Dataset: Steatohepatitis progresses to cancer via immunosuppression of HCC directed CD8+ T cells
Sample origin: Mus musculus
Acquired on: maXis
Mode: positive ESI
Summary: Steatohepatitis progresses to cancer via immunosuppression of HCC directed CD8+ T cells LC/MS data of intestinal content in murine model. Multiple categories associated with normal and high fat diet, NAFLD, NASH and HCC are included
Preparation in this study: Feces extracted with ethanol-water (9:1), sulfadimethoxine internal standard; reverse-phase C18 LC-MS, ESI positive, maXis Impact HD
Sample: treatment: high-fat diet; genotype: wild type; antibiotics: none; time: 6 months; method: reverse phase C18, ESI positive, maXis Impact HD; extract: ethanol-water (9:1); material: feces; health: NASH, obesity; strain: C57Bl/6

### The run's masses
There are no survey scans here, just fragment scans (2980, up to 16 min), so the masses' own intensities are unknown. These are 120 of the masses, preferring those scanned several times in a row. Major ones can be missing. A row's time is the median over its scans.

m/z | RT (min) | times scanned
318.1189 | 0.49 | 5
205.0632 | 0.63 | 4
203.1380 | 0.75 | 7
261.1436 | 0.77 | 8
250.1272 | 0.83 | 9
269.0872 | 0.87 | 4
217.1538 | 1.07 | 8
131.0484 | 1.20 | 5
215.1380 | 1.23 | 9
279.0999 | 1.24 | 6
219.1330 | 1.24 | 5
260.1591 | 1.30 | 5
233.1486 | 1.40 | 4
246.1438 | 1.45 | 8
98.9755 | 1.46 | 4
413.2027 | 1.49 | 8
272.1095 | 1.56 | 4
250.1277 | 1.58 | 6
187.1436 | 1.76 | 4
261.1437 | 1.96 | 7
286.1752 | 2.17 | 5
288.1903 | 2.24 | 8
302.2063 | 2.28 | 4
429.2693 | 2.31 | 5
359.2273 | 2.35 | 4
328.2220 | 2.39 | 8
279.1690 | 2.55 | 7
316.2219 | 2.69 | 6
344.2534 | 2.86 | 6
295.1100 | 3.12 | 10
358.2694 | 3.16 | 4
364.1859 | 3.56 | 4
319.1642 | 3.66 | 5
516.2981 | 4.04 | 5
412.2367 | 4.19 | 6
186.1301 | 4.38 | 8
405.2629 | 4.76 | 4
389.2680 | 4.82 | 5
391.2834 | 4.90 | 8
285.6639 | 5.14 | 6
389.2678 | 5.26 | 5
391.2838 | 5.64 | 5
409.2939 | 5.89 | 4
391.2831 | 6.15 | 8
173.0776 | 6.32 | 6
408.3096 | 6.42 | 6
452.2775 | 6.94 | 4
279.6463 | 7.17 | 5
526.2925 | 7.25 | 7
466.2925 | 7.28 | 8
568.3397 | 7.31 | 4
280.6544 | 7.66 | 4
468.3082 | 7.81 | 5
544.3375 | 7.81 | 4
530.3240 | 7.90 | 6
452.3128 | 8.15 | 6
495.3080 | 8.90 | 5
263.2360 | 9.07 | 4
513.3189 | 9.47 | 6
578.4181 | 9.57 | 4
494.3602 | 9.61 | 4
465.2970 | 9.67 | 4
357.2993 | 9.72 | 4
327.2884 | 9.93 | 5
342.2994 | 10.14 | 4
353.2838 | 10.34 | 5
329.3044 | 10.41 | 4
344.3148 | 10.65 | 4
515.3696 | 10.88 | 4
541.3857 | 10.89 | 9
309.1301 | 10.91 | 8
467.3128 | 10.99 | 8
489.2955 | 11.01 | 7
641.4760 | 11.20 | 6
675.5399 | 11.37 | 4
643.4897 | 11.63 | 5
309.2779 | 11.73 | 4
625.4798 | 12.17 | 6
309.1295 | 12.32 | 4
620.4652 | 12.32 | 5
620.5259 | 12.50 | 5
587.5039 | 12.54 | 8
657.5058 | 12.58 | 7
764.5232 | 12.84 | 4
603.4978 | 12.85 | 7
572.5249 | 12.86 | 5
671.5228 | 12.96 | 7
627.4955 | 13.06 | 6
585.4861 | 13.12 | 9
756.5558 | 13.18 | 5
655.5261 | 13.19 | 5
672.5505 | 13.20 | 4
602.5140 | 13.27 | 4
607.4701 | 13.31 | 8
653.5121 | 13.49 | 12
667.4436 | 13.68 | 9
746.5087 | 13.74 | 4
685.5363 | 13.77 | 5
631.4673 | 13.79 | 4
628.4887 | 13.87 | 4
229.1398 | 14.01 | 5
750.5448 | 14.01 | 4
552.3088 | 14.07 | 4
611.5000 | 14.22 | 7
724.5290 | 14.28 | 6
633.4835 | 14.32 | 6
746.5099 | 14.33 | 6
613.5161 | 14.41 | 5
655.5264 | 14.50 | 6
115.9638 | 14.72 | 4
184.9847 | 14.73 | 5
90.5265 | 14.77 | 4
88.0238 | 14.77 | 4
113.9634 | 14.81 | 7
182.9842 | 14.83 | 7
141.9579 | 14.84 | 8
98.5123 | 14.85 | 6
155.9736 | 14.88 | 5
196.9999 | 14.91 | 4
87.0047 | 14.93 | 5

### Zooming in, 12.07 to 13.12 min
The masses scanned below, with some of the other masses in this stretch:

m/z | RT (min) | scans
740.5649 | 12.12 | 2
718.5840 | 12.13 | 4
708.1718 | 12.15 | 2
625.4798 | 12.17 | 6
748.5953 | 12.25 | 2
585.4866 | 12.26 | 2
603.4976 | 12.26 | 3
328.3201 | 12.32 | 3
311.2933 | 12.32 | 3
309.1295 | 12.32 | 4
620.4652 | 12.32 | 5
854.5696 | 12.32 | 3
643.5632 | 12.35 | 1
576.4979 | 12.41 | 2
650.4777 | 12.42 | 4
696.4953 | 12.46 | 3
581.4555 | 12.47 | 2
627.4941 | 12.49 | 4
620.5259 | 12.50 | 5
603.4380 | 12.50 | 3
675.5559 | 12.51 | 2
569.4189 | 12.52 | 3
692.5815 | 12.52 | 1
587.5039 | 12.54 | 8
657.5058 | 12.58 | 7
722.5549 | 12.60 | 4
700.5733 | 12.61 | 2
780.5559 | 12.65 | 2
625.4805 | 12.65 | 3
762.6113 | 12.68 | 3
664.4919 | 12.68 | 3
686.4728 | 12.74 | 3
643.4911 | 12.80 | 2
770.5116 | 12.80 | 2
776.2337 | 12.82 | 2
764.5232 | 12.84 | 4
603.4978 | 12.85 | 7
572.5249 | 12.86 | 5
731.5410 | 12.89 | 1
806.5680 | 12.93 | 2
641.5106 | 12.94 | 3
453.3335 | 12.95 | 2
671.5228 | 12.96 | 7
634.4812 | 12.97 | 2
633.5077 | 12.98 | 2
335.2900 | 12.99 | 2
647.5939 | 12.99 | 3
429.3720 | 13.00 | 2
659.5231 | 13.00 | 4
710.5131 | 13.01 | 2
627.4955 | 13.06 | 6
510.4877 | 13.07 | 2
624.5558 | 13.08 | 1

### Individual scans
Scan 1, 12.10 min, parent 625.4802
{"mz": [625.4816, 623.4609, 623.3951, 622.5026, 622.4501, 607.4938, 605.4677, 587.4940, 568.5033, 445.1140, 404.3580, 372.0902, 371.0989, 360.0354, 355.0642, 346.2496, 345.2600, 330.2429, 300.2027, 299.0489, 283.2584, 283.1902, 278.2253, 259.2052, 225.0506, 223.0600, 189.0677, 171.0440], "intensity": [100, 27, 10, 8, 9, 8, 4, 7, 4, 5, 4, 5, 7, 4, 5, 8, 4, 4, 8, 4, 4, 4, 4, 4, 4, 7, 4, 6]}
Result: Ion formula probably C40H65O5+. A better scan would help confirm this.

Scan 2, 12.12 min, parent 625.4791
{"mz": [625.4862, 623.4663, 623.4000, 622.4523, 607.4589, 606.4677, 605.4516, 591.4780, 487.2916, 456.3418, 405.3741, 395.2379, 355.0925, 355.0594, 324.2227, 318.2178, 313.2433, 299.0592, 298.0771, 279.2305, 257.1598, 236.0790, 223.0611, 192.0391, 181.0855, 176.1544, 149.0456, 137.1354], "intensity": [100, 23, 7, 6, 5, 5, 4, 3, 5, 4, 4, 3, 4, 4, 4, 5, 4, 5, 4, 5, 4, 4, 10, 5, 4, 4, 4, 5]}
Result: Ion formula probably C40H65O5+. A better scan would help confirm this.

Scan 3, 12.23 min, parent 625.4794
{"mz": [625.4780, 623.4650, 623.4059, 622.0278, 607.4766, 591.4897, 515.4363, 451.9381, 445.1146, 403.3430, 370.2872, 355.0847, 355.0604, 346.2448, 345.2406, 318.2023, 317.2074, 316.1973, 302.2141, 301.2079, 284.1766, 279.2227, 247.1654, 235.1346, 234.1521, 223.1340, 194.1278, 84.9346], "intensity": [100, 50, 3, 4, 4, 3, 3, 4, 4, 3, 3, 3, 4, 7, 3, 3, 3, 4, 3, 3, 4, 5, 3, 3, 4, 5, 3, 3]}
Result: Ion formula C38H66NaO5+; adduct and structure open. Another ion of the same compound would help confirm this.

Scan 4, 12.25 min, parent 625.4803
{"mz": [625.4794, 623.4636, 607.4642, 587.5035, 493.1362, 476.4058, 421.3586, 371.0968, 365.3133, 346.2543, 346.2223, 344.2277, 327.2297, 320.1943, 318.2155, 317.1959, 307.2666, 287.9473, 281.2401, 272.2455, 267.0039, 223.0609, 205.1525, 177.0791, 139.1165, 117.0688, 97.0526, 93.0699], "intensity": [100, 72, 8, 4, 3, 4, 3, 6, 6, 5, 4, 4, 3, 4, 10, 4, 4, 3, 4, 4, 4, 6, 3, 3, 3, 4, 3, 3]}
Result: Ion formula C38H66NaO5+; adduct and structure open. Another ion of the same compound would help confirm this.

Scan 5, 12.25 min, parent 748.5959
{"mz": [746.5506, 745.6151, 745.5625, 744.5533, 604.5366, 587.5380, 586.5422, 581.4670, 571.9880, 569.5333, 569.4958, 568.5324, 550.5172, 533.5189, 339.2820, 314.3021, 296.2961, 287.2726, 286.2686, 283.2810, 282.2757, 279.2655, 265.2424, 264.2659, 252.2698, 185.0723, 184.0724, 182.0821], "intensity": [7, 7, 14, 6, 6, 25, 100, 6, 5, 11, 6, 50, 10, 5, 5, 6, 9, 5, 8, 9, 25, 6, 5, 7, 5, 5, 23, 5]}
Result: Likely formula C41H81NO10 ([M+H]+, ion C41H82NO10+). (p = 0.84).
Peaks:
  182.0821 C9H12NO3+
  252.2698 C17H34N+
  264.2659 C18H34N+
  279.2655 C19H35O+
  282.2757 C18H36NO+
  287.2726 C21H35+
  296.2961 C19H38NO+
  314.3021 C19H40NO2+
  550.5172 C35H68NO3+ (loss of C6H14O7)
  568.5324 C35H70NO4+ (loss of C6H12O6)
  569.4958 C38H65O3+
  586.5422 C35H72NO5+ (loss of C6H10O5)
  587.5380 C39H71O3+

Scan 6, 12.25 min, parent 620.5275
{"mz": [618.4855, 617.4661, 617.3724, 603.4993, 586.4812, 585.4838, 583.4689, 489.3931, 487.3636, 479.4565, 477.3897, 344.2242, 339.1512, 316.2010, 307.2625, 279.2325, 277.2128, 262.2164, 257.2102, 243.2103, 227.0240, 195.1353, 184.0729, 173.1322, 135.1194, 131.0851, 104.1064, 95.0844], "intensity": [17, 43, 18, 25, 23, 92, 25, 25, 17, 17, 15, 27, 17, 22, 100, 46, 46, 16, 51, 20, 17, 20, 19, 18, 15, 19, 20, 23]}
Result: Ion formula probably C38H70NO5+. Another ion of the same compound would help confirm this. (p = 0.70).
Peaks:
  95.0844 C7H11+
  104.1064 C5H14NO+
  131.0851 C10H11+
  173.1322 C13H17+
  243.2103 C18H27+
  257.2102 C15H29O3+
  262.2164 C17H28NO+
  279.2325 C18H31O2+
  307.2625 C20H35O2+
  477.3897 C30H53O4+ (loss of C8H17NO)
  479.4565 C35H59+
  489.3931 C31H53O4+ (loss of C7H17NO)
  585.4838 C38H65O4+ (loss of H2O + NH3)
  586.4812 C37H64NO4+
  603.4993 C38H67O5+ (loss of NH3)

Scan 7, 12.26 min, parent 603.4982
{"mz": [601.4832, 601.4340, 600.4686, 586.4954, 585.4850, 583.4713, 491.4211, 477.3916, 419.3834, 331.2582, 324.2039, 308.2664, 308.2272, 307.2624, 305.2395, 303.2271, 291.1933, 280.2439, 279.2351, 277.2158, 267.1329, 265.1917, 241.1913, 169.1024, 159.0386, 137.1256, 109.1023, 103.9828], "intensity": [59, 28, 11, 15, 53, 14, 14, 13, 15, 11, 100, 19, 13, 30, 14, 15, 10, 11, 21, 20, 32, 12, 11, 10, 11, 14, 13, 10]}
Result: Ion formula probably C38H67O5+.

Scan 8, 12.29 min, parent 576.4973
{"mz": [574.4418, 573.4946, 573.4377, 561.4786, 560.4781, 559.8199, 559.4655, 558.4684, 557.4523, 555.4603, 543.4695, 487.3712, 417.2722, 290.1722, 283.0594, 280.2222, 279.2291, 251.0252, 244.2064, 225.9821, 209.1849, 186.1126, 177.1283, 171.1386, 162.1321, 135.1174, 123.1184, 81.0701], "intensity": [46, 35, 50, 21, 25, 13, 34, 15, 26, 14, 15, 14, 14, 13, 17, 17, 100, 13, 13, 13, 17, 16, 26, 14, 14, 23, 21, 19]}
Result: Ion formula probably C36H66NO4+. Another ion of the same compound would help confirm this.

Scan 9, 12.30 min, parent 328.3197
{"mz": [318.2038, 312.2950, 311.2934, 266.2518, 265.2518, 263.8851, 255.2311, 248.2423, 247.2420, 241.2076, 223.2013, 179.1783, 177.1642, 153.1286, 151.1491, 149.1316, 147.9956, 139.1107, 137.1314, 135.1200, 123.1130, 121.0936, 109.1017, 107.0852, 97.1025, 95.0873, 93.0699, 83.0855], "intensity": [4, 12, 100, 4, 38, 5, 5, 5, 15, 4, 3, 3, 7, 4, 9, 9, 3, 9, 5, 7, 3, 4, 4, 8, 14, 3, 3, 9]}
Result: Tentatively the lipid FA 18:1 ethyl ester (C20H38O2, [M+NH4]+). (p = 0.68).
Peaks:
  83.0855 C6H11+
  107.0852 C8H11+
  109.1017 C8H13+
  137.1314 C10H17+
  139.1107 C9H15O+
  149.1316 C11H17+
  151.1491 C11H19+
  177.1642 C13H21+
  247.2420 C18H31+
  255.2311 C16H31O2+ (loss of C4H11N)
  265.2518 C18H33O+
  311.2934 C20H39O2+ (loss of NH3)

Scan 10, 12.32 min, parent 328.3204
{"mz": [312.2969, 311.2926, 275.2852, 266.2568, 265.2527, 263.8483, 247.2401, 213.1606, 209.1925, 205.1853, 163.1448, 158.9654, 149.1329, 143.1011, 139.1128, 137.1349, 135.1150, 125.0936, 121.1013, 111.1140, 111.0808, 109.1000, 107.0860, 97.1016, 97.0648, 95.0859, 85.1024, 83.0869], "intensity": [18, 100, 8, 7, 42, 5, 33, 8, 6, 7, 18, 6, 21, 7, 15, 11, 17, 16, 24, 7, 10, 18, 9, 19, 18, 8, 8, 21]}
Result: Tentatively the lipid FA 18:1 ethyl ester (C20H38O2, [M+NH4]+). (p = 0.66).
Peaks:
  95.0859 C7H11+
  97.0648 C6H9O+
  97.1016 C7H13+
  107.0860 C8H11+
  109.1000 C8H13+
  111.0808 C7H11O+
  121.1013 C9H13+
  135.1150 C10H15+
  149.1329 C11H17+
  247.2401 C18H31+
  265.2527 C18H33O+
  311.2926 C20H39O2+ (loss of NH3)

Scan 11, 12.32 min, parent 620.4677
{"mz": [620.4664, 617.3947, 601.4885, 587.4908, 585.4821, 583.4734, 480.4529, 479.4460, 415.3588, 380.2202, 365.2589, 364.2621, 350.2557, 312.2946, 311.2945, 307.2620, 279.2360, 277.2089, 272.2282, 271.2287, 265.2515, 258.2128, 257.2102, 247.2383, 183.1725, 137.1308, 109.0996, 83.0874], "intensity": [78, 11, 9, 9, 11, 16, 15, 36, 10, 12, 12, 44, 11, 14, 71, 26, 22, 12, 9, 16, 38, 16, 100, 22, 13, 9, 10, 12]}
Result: Likely formula C33H66NO7P ([M+H]+, ion C33H67NO7P+). (p = 0.90). Class: Glycerophospholipids.
Peaks:
  109.0996 C8H13+
  137.1308 C10H17+
  183.1725 C12H23O+
  257.2102 C15H29O3+
  265.2515 C18H33O+
  307.2620 C20H35O2+
  311.2945 C20H39O2+
  364.2621 C18H39NO4P+
  380.2202 C17H35NO6P+
  479.4460 C31H59O3+ (loss of C2H8NO4P)
  620.4664 C33H67NO7P+ precursor

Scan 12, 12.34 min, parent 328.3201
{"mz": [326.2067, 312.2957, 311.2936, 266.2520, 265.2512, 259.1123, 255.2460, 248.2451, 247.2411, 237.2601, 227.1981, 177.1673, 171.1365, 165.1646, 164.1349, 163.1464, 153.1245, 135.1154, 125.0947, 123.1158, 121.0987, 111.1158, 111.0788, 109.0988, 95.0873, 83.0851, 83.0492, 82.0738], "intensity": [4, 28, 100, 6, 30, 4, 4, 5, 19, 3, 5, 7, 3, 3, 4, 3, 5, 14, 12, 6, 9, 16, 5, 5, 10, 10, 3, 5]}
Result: Tentatively the lipid FA 18:1 ethyl ester (C20H38O2, [M+NH4]+). (p = 0.67).
Peaks:
  83.0851 C6H11+
  111.0788 C7H11O+
  111.1158 C8H15+
  123.1158 C9H15+
  125.0947 C8H13O+
  135.1154 C10H15+
  227.1981 C14H27O2+ (loss of C6H15N)
  247.2411 C18H31+
  265.2512 C18H33O+
  311.2936 C20H39O2+ (loss of NH3)

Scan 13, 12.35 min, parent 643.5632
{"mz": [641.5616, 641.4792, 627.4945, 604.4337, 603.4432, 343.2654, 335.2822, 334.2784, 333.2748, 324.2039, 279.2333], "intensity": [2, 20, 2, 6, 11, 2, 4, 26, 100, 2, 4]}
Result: Comes out with scan 9, and together they fit one molecule, C20H38O2, as [M+NH4]+ there and [2M+Na]+ here. That would make the ion C40H76NaO4+.

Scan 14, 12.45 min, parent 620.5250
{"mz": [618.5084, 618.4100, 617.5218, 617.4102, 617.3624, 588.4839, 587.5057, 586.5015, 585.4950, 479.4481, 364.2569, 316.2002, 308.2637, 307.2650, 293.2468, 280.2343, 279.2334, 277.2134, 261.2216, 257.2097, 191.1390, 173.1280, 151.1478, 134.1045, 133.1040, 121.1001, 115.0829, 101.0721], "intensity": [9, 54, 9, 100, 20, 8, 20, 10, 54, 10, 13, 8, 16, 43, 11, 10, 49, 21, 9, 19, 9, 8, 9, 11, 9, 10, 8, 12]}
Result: Ion formula probably C38H70NO5+. Another ion of the same compound would help confirm this.

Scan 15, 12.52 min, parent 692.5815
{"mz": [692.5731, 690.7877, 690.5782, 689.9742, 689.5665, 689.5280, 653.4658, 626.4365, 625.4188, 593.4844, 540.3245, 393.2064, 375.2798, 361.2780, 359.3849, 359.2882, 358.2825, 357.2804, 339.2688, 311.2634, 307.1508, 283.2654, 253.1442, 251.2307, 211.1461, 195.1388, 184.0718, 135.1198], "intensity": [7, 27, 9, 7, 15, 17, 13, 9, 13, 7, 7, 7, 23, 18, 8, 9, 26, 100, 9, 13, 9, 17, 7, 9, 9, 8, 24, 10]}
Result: Ion formula probably C42H78NO6+.

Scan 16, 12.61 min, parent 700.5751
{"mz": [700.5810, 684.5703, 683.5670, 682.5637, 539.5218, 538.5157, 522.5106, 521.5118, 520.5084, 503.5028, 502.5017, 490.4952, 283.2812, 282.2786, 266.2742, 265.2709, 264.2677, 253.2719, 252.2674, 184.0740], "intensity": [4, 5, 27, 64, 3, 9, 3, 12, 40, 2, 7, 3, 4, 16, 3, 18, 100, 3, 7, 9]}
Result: Tentative: HexCer 18:1;O2/16:0 (C40H77NO8, [M+H]+).
Peaks:
  252.2674 C17H34N+
  264.2677 C18H34N+
  282.2786 C18H36NO+
  520.5084 C34H66NO2+ (loss of C6H12O6)
  682.5637 C40H76NO7+ (loss of H2O)

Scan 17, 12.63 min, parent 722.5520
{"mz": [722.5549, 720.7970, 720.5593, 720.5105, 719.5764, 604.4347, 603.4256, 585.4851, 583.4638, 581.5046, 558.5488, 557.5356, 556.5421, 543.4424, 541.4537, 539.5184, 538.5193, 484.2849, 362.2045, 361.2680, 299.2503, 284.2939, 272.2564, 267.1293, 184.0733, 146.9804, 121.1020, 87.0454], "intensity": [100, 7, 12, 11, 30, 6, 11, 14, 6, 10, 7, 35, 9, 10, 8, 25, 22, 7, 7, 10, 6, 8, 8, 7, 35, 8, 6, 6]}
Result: Comes out with scan 16, and the two masses fit one molecule, C40H77NO8, as [M+H]+ there and [M+Na]+ here. From this scan alone: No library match. Formula: undetermined. Low-mass fragments fit 121.1020 C9H13+.

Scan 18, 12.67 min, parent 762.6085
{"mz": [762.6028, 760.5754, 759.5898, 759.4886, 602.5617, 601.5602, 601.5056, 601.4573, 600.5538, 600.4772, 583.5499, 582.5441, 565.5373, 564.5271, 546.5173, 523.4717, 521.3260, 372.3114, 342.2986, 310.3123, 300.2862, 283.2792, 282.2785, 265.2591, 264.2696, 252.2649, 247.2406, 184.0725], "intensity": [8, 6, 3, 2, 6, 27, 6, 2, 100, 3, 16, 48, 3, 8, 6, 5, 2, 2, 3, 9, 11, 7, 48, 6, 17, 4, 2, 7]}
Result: Likely formula C42H83NO10 ([M+H]+, ion C42H84NO10+). (p = 0.96).
Peaks:
  264.2696 C18H34N+
  282.2785 C18H36NO+
  300.2862 C18H38NO2+
  310.3123 C20H40NO+
  523.4717 C33H63O4+
  582.5441 C36H72NO4+ (loss of C6H12O6)
  600.5538 C36H74NO5+ (loss of C6H10O5)
  601.5056 C35H69O7+ (loss of C7H15NO3)
  762.6028 C42H84NO10+ precursor

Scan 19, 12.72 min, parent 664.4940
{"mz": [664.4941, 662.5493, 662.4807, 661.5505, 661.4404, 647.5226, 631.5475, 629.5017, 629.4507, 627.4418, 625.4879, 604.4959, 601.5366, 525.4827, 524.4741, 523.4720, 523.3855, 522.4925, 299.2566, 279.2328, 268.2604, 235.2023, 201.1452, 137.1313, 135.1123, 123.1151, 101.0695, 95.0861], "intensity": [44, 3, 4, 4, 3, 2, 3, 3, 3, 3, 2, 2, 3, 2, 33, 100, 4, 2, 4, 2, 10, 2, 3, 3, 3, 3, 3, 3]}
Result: Lipid PE 30:0 (C35H70NO8P, [M+H]+); chains and positions are not fixed. (p = 0.95).
Peaks:
  268.2604 C17H34NO+
  299.2566 C18H35O3+
  523.4720 C33H63O4+ (loss of C2H8NO4P)
  664.4941 C35H71NO8P+ precursor

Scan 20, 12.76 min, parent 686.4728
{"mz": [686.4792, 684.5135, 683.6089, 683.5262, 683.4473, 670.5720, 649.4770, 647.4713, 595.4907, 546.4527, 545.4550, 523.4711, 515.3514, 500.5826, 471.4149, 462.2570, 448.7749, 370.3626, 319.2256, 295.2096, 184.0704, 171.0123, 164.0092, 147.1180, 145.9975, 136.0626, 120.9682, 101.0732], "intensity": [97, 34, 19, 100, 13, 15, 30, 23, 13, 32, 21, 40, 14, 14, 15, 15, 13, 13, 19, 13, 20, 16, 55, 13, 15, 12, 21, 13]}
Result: Elutes with scan 19, and together they fit one molecule, C35H70NO8P, as [M+H]+ there and [M+Na]+ here. Without that clue: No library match. Formula: undetermined. Precursor loses C2H8NO4P to 545.4550.

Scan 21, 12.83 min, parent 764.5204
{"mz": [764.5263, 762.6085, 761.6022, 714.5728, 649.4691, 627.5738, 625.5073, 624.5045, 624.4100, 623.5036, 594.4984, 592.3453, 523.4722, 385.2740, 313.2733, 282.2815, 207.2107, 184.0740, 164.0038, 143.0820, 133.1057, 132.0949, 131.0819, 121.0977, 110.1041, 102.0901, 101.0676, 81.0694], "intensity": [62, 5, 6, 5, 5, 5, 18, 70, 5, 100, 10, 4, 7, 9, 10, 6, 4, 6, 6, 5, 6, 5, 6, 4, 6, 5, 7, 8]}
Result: Ion formula C43H75NO8P+; adduct and structure open. (p = 0.93). Class: Glycerophospholipids.
Peaks:
  81.0694 C6H9+
  102.0901 C5H12NO+
  207.2107 C15H27+
  313.2733 C19H37O3+
  385.2740 C25H37O3+
  523.4722 C33H63O4+
  594.4984 C36H69NO3P+ (loss of C7H6O5)
  623.5036 C41H67O4+ (loss of C2H8NO4P)
  624.5045 C37H71NO4P+ (loss of C6H4O4)
  627.5738 C42H75O3+ (loss of CNO5P)
  764.5263 C43H75NO8P+ precursor

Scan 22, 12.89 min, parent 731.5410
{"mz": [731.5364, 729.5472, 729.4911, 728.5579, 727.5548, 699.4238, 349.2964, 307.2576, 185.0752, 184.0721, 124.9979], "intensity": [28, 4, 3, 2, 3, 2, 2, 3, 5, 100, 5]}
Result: Tentatively the lipid PC 32:2 (C40H76NO8P, [M+H]+). The selected precursor is its M+1 isotope peak. (p = 0.62)

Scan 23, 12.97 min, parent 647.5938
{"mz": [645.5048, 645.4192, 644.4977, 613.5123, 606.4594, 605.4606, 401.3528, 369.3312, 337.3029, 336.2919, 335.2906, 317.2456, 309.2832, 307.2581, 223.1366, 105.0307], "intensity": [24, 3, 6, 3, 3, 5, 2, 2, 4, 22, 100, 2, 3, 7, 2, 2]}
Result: Ion formula probably C40H80NaO4+. Another ion of the same compound would help confirm this. (p = 0.56).
Peaks:
  307.2581 C18H36NaO2+

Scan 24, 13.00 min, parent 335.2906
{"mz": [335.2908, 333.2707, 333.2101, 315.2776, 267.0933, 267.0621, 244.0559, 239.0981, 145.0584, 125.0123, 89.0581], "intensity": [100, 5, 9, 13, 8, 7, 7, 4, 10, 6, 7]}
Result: Ion formula C20H40NaO2+; adduct and structure open. Another ion of the same compound would help confirm this.

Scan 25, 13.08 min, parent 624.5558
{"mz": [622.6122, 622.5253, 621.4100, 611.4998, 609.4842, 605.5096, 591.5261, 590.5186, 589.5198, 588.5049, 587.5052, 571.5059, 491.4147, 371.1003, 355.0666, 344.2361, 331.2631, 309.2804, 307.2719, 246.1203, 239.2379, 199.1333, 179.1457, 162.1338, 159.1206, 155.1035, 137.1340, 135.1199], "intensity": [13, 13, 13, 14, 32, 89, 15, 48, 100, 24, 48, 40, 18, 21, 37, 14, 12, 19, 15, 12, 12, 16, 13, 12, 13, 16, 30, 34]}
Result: Ion formula probably C38H74NO5+.

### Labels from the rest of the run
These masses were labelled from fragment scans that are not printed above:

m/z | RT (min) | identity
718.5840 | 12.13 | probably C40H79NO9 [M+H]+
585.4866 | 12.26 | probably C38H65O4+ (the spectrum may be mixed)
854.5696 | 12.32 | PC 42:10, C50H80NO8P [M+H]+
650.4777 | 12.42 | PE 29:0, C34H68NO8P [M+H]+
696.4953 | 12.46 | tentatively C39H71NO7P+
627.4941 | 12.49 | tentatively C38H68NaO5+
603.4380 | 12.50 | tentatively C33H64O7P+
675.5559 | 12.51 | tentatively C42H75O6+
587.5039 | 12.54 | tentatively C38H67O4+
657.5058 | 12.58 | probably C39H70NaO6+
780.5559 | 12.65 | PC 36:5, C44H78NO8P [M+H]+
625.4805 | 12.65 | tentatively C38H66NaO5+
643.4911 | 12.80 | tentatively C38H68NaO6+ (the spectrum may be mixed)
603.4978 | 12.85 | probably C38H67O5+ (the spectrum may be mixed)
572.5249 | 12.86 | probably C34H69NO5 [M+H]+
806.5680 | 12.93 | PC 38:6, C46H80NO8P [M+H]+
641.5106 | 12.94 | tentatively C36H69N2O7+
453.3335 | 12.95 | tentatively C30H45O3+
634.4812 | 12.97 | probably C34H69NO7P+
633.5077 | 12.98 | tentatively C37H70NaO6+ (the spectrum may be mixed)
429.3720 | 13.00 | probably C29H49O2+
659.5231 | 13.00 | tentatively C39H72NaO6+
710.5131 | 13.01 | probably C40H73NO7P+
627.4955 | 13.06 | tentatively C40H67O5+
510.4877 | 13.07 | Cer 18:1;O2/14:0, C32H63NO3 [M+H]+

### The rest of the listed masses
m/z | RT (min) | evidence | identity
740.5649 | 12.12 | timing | probably [M+Na]+ of the molecule that gives 718.5840 (C40H79NO9)
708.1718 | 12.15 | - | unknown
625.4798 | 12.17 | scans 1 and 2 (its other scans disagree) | tentatively C40H65O5+
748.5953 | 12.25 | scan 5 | probably C41H81NO10 [M+H]+
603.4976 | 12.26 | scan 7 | tentatively C38H67O5+
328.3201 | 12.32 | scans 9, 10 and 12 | tentatively FA 18:1 ethyl ester, C20H38O2 [M+NH4]+
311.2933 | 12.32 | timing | probably [M+H]+ of the molecule that gives 328.3201 (tentatively FA 18:1 ethyl ester)
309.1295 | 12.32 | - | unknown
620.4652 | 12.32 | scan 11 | probably C33H66NO7P [M+H]+
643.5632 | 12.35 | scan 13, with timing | probably [2M+Na]+ of the molecule that gives 328.3201 (tentatively FA 18:1 ethyl ester)
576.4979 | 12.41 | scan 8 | tentatively C36H66NO4+
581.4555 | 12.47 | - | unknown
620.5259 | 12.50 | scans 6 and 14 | tentatively C38H70NO5+
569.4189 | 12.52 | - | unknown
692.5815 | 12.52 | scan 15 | tentatively C42H78NO6+
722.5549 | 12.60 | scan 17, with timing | probably [M+Na]+ of the molecule that gives 700.5733 (tentatively HexCer 18:1;O2/16:0 or an isomer)
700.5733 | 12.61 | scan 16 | tentatively HexCer 18:1;O2/16:0 or an isomer, C40H77NO8 [M+H]+
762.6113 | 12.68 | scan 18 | probably C42H83NO10 [M+H]+
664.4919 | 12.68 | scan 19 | PE 30:0, C35H70NO8P [M+H]+
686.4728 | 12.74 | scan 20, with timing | probably [M+Na]+ of the molecule that gives 664.4919 (PE 30:0)
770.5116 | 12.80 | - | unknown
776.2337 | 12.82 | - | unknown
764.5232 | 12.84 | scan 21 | C43H75NO8P+
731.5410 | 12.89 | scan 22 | perhaps an isotope peak of C40H77NO8P+
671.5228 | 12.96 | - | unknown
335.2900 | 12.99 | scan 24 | probably C20H40NaO2+
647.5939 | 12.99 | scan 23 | tentatively C40H80NaO4+
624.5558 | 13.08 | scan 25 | tentatively C38H74NO5+

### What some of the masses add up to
- At 12.13 min, 2 masses probably come from one molecule, C40H79NO9: 718.5840 [M+H]+ and 740.5649 [M+Na]+.
- At 12.32 min, 3 masses probably come from one molecule, tentatively FA 18:1 ethyl ester (C20H38O2): 328.3201 [M+NH4]+, 311.2933 [M+H]+ and 643.5632 [2M+Na]+.
- At 12.61 min, 2 masses probably come from one molecule, tentatively HexCer 18:1;O2/16:0 or an isomer (C40H77NO8): 700.5733 [M+H]+ and 722.5549 [M+Na]+.
- At 12.68 min, 2 masses probably come from one molecule, PE 30:0 (C35H70NO8P): 664.4919 [M+H]+ and 686.4728 [M+Na]+.